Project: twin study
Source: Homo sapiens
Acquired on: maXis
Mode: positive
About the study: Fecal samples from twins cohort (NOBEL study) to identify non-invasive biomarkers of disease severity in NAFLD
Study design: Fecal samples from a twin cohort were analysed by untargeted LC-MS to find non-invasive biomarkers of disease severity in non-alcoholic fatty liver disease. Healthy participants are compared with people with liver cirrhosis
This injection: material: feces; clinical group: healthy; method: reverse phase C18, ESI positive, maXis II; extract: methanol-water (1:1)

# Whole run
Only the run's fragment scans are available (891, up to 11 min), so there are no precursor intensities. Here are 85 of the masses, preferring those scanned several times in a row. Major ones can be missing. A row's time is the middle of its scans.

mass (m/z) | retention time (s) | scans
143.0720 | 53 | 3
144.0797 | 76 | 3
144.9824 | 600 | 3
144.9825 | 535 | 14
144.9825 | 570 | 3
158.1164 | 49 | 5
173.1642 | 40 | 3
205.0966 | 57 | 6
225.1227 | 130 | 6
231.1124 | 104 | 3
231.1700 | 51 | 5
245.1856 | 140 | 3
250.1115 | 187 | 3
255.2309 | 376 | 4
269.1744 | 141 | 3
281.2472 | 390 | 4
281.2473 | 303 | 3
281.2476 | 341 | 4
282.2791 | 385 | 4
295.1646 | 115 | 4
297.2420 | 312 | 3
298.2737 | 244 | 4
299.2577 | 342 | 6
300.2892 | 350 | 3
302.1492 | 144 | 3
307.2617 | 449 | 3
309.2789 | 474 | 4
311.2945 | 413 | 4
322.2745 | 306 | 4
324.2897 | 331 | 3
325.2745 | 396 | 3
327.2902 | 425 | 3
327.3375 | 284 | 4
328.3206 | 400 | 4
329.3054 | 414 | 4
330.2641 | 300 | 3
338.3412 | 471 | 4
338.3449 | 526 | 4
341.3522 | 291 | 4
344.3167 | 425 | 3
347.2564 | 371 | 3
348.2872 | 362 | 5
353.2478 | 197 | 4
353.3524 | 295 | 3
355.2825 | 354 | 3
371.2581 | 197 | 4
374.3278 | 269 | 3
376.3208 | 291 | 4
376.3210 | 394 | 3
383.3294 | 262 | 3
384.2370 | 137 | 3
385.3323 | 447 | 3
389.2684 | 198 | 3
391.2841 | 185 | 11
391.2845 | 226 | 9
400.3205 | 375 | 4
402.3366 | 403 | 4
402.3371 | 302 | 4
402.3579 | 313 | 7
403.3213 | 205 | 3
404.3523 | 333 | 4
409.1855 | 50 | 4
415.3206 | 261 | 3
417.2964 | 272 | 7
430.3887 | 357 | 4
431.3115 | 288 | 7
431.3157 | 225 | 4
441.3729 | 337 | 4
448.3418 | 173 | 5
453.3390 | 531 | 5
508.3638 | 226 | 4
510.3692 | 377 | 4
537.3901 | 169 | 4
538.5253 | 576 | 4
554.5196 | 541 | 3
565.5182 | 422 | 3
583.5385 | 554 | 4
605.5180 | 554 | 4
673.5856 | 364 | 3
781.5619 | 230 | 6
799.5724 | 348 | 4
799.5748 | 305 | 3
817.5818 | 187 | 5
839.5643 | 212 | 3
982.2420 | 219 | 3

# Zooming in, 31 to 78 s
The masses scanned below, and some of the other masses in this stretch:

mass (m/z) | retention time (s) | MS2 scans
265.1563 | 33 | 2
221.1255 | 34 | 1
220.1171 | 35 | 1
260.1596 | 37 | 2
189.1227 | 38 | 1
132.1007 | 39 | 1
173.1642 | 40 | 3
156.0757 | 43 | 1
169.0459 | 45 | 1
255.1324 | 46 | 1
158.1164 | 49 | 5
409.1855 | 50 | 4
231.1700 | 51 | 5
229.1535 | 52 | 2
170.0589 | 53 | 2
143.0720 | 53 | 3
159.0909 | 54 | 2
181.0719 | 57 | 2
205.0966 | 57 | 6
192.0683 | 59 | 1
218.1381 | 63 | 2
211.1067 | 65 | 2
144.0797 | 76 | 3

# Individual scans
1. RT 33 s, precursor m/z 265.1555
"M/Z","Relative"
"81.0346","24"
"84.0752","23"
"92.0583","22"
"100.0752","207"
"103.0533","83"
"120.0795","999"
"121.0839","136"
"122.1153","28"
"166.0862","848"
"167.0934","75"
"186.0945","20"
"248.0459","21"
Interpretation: Tentatively 2-(5-aminopentanoylamino)-3-phenylpropanoic acid, NCCCCC(=O)NC(Cc1ccccc1)C(=O)O or a related isomer (C14H20N2O3, [M+H]+). (p = 0.51).
Peak formulas, by exact mass:
- m/z 166.0862 C9H12NO2+
- m/z 120.0795 C8H10N+
- m/z 103.0533 C8H7+
- m/z 100.0752 C5H10NO+
Chance of each structure for C14H20N2O3 [M+H]+:
- 24% 2-(5-aminopentanoylamino)-3-phenylpropanoic acid, NCCCCC(=O)NC(Cc1ccccc1)C(=O)O
- 11% 2-(4-aminopentanoylamino)-3-phenylpropanoic acid, CC(N)CCC(=O)NC(Cc1ccccc1)C(=O)O
- 4% 2-[(4-amino-2-methylbutanoyl)amino]-3-phenylpropanoic acid, CC(CCN)C(=O)NC(Cc1ccccc1)C(=O)O
- 61% not listed

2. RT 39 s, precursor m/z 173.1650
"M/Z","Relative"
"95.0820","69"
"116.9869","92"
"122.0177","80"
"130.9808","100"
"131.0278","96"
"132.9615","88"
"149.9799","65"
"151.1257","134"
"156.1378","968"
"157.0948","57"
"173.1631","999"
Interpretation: Ion C9H21N2O+, likely [M+H]+ of C9H20N2O; structure open. (p = 0.87).
Peak formulas, by exact mass:
- m/z 173.1631 precursor
- m/z 156.1378 C9H18NO+

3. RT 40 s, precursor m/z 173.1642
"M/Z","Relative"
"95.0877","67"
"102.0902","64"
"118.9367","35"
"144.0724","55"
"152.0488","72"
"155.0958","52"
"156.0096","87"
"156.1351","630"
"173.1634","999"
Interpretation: Ion C9H21N2O+, likely [M+H]+ of C9H20N2O; structure open.

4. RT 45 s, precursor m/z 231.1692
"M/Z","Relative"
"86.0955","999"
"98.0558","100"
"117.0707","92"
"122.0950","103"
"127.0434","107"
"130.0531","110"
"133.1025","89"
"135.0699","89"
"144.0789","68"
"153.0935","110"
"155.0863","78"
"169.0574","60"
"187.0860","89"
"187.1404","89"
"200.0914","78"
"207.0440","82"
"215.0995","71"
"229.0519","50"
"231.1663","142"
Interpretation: Ion C11H23N2O3+, likely [M+H]+ of C11H22N2O3; structure open. (p = 0.92). Likely class: Carboxylic acids and derivatives. This scan alone may not settle the call.
Peak formulas, by exact mass:
- m/z 231.1663 precursor
- m/z 122.0950 C8H12N+
- m/z 86.0955 C5H12N+

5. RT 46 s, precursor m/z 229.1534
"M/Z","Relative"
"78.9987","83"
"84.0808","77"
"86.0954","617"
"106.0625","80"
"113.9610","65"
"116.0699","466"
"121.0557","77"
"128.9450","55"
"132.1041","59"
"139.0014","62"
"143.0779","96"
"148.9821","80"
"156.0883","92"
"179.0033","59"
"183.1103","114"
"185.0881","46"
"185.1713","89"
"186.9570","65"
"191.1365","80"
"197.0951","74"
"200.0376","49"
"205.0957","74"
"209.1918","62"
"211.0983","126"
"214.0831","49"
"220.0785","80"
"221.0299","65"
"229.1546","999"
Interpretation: Ion C11H21N2O3+, likely [M+H]+ of C11H20N2O3; structure open. (p = 0.80).
Peak formulas, by exact mass:
- m/z 229.1546 precursor
- m/z 191.1365 C8H19N2O3+
- m/z 183.1103 C9H15N2O2+
- m/z 116.0699 C5H10NO2+
- m/z 86.0954 C5H12N+
- m/z 84.0808 C5H10N+
Chance of each structure for C11H20N2O3 [M+H]+:
- 15% Leucylproline, CC(C)CC(N)C(=O)N1CCCC1C(=O)O
- 14% H-Ile-Pro-OH, CCC(C)C(N)C(=O)N1CCCC1C(=O)O
- 71% not listed

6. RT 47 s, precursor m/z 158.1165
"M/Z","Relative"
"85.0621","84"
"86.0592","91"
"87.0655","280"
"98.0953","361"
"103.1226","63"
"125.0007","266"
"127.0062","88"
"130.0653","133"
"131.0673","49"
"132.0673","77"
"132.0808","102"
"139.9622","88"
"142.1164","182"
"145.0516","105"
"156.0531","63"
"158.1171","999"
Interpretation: Composition C8H16NO2+; not identified further. This scan alone may not settle the call.

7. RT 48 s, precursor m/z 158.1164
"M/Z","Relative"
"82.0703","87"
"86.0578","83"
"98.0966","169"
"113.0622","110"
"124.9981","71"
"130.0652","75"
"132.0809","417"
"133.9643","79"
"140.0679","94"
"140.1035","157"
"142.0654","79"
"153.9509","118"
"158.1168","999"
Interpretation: Best ion formula, uncertain: C8H16NO2+. This scan alone may not settle the call.

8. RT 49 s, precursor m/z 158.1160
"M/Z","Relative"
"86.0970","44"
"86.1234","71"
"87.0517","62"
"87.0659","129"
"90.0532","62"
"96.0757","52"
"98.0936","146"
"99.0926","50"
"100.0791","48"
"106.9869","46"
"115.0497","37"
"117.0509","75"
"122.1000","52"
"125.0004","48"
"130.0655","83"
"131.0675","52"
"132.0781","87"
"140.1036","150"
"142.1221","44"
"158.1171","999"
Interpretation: Best ion formula, uncertain: C8H16NO2+. This scan alone may not settle the call.

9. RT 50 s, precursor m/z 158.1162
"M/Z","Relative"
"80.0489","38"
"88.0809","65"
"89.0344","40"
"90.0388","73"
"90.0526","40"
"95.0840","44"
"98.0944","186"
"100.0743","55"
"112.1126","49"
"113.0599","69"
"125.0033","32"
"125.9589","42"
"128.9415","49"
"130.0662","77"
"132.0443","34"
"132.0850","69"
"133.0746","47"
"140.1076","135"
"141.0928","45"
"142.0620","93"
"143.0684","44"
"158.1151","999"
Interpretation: Composition C8H16NO2+; not identified further. This scan alone may not settle the call.

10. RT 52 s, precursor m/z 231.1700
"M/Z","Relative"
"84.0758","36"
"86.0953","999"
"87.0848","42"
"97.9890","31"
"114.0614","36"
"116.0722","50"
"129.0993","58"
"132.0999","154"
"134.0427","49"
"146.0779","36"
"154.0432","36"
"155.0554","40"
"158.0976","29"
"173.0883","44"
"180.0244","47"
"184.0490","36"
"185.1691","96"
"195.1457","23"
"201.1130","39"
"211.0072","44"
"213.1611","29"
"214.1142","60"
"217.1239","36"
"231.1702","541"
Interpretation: Ion C11H23N2O3+, likely [M+H]+ of C11H22N2O3; structure open. This scan alone may not settle the call. (p = 0.92).
Peak formulas, by exact mass:
- m/z 231.1702 precursor
- m/z 132.0999 C6H14NO2+
- m/z 86.0953 C5H12N+
Chance of each structure for C11H22N2O3 [M+H]+:
- 23% Valylleucine, CC(C)CC(NC(=O)C(N)C(C)C)C(=O)O
- 10% ValylIsoleucine, CCC(C)C(NC(=O)C(N)C(C)C)C(=O)O
- 4% Leucylvaline, CC(C)CC(N)C(=O)NC(C(=O)O)C(C)C
- 63% not listed

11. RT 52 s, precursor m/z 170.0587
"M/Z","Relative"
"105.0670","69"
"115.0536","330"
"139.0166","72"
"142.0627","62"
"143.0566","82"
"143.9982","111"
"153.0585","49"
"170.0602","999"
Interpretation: Best ion formula, uncertain: C11H8NO+. Another ion of the same compound would help confirm this. (p = 0.58).
Peak formulas, by exact mass:
- m/z 170.0602 precursor
- m/z 115.0536 C9H7+

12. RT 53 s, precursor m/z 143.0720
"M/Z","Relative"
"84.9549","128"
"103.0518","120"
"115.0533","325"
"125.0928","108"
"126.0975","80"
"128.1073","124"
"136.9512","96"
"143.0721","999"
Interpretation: By mass alone: 115.0533 C9H7+.

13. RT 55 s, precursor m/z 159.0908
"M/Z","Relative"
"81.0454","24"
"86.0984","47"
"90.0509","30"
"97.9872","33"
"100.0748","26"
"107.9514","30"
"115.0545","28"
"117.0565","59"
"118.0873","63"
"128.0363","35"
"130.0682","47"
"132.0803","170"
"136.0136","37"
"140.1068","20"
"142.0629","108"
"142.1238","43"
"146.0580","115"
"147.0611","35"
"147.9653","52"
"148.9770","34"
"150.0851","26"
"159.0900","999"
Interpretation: Ion C10H11N2+, likely [M+H]+ of C10H10N2; structure open.

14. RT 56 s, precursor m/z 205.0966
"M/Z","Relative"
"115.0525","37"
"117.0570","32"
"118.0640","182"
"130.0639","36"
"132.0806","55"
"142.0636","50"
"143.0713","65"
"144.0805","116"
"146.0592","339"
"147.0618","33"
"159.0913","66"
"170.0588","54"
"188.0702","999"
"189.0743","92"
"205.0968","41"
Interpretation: Tryptophan, C11H12N2O2, [M+H]+, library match (level 2). SMILES NC(Cc1c[nH]c2ccccc12)C(=O)O Alternative with the same formula: O=C(O)CNCc1c[nH]c2ccccc12.
Peak formulas, by exact mass:
- m/z 205.0968 precursor
- m/z 188.0702 C11H10NO2+
- m/z 170.0588 C11H8NO+
- m/z 159.0913 C10H11N2+
- m/z 146.0592 C9H8NO+
- m/z 144.0805 C10H10N+
- m/z 142.0636 C10H8N+
- m/z 132.0806 C9H10N+
- m/z 130.0639 C9H8N+
- m/z 118.0640 C8H8N+
- m/z 115.0525 C9H7+

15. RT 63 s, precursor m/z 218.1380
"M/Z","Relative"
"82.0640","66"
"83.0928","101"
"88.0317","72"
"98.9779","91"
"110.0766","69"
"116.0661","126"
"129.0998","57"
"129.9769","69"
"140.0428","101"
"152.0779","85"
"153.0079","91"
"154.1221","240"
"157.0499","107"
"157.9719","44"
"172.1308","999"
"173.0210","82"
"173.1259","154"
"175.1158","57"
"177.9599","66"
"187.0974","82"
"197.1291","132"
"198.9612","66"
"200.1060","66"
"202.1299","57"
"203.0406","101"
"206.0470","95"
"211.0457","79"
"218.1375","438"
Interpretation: Composition C10H20NO4+; not identified further.

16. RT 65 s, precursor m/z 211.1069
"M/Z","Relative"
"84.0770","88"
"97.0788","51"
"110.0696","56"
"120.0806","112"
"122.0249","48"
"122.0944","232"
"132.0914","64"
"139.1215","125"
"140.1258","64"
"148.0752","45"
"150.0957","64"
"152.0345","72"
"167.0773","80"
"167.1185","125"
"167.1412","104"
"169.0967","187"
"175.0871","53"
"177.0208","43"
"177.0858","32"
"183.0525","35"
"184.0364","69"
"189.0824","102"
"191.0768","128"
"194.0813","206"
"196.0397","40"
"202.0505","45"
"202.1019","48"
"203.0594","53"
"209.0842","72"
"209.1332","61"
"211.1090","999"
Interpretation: Mass differences fit C2H2O to 169.0967. Ranked ion formulas (unconfirmed): C10H15N2O3+ 0.87. The first would be C10H14N2O3 as [M+H]+. Assuming C10H15N2O3+: assigned product ions: 194.0813 C10H12NO3+, 169.0967 C8H13N2O2+, 152.0345 C7H6NO3+, 148.0752 C9H10NO+, 139.1215 C8H15N2+, 122.0944 C8H12N+, 120.0806 C8H10N+.

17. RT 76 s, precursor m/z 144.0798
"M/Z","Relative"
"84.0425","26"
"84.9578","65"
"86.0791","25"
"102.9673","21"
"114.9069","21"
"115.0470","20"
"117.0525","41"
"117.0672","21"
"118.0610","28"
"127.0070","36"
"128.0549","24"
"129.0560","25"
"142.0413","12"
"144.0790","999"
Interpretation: Composition C10H10N+; not identified further. This scan alone may not settle the call.

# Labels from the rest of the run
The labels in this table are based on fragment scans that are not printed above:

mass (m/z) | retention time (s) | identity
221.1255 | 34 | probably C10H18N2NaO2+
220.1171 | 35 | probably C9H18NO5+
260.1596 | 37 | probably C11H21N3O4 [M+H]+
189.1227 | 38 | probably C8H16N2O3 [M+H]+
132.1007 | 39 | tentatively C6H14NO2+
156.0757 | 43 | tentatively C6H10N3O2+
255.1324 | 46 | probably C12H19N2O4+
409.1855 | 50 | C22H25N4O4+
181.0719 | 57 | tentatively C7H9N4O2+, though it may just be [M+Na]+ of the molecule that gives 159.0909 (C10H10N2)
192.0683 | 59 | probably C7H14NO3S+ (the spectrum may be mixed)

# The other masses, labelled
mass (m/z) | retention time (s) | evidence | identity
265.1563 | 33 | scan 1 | tentatively 2-(5-aminopentanoylamino)-3-phenylpropanoic acid or an isomer, C14H20N2O3 [M+H]+
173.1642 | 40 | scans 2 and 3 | probably C9H20N2O [M+H]+
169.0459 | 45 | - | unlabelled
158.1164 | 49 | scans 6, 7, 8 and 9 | probably C8H16NO2+
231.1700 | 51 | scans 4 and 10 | probably C11H22N2O3 [M+H]+
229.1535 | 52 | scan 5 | probably C11H20N2O3 [M+H]+
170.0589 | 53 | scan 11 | tentatively C11H8NO+
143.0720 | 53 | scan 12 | unlabelled
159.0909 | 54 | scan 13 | probably C10H10N2 [M+H]+
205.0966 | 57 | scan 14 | putatively Tryptophan or an isomer, C11H12N2O2 [M+H]+
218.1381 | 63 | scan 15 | probably C10H20NO4+
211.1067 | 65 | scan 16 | unlabelled
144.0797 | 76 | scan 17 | probably C10H10N+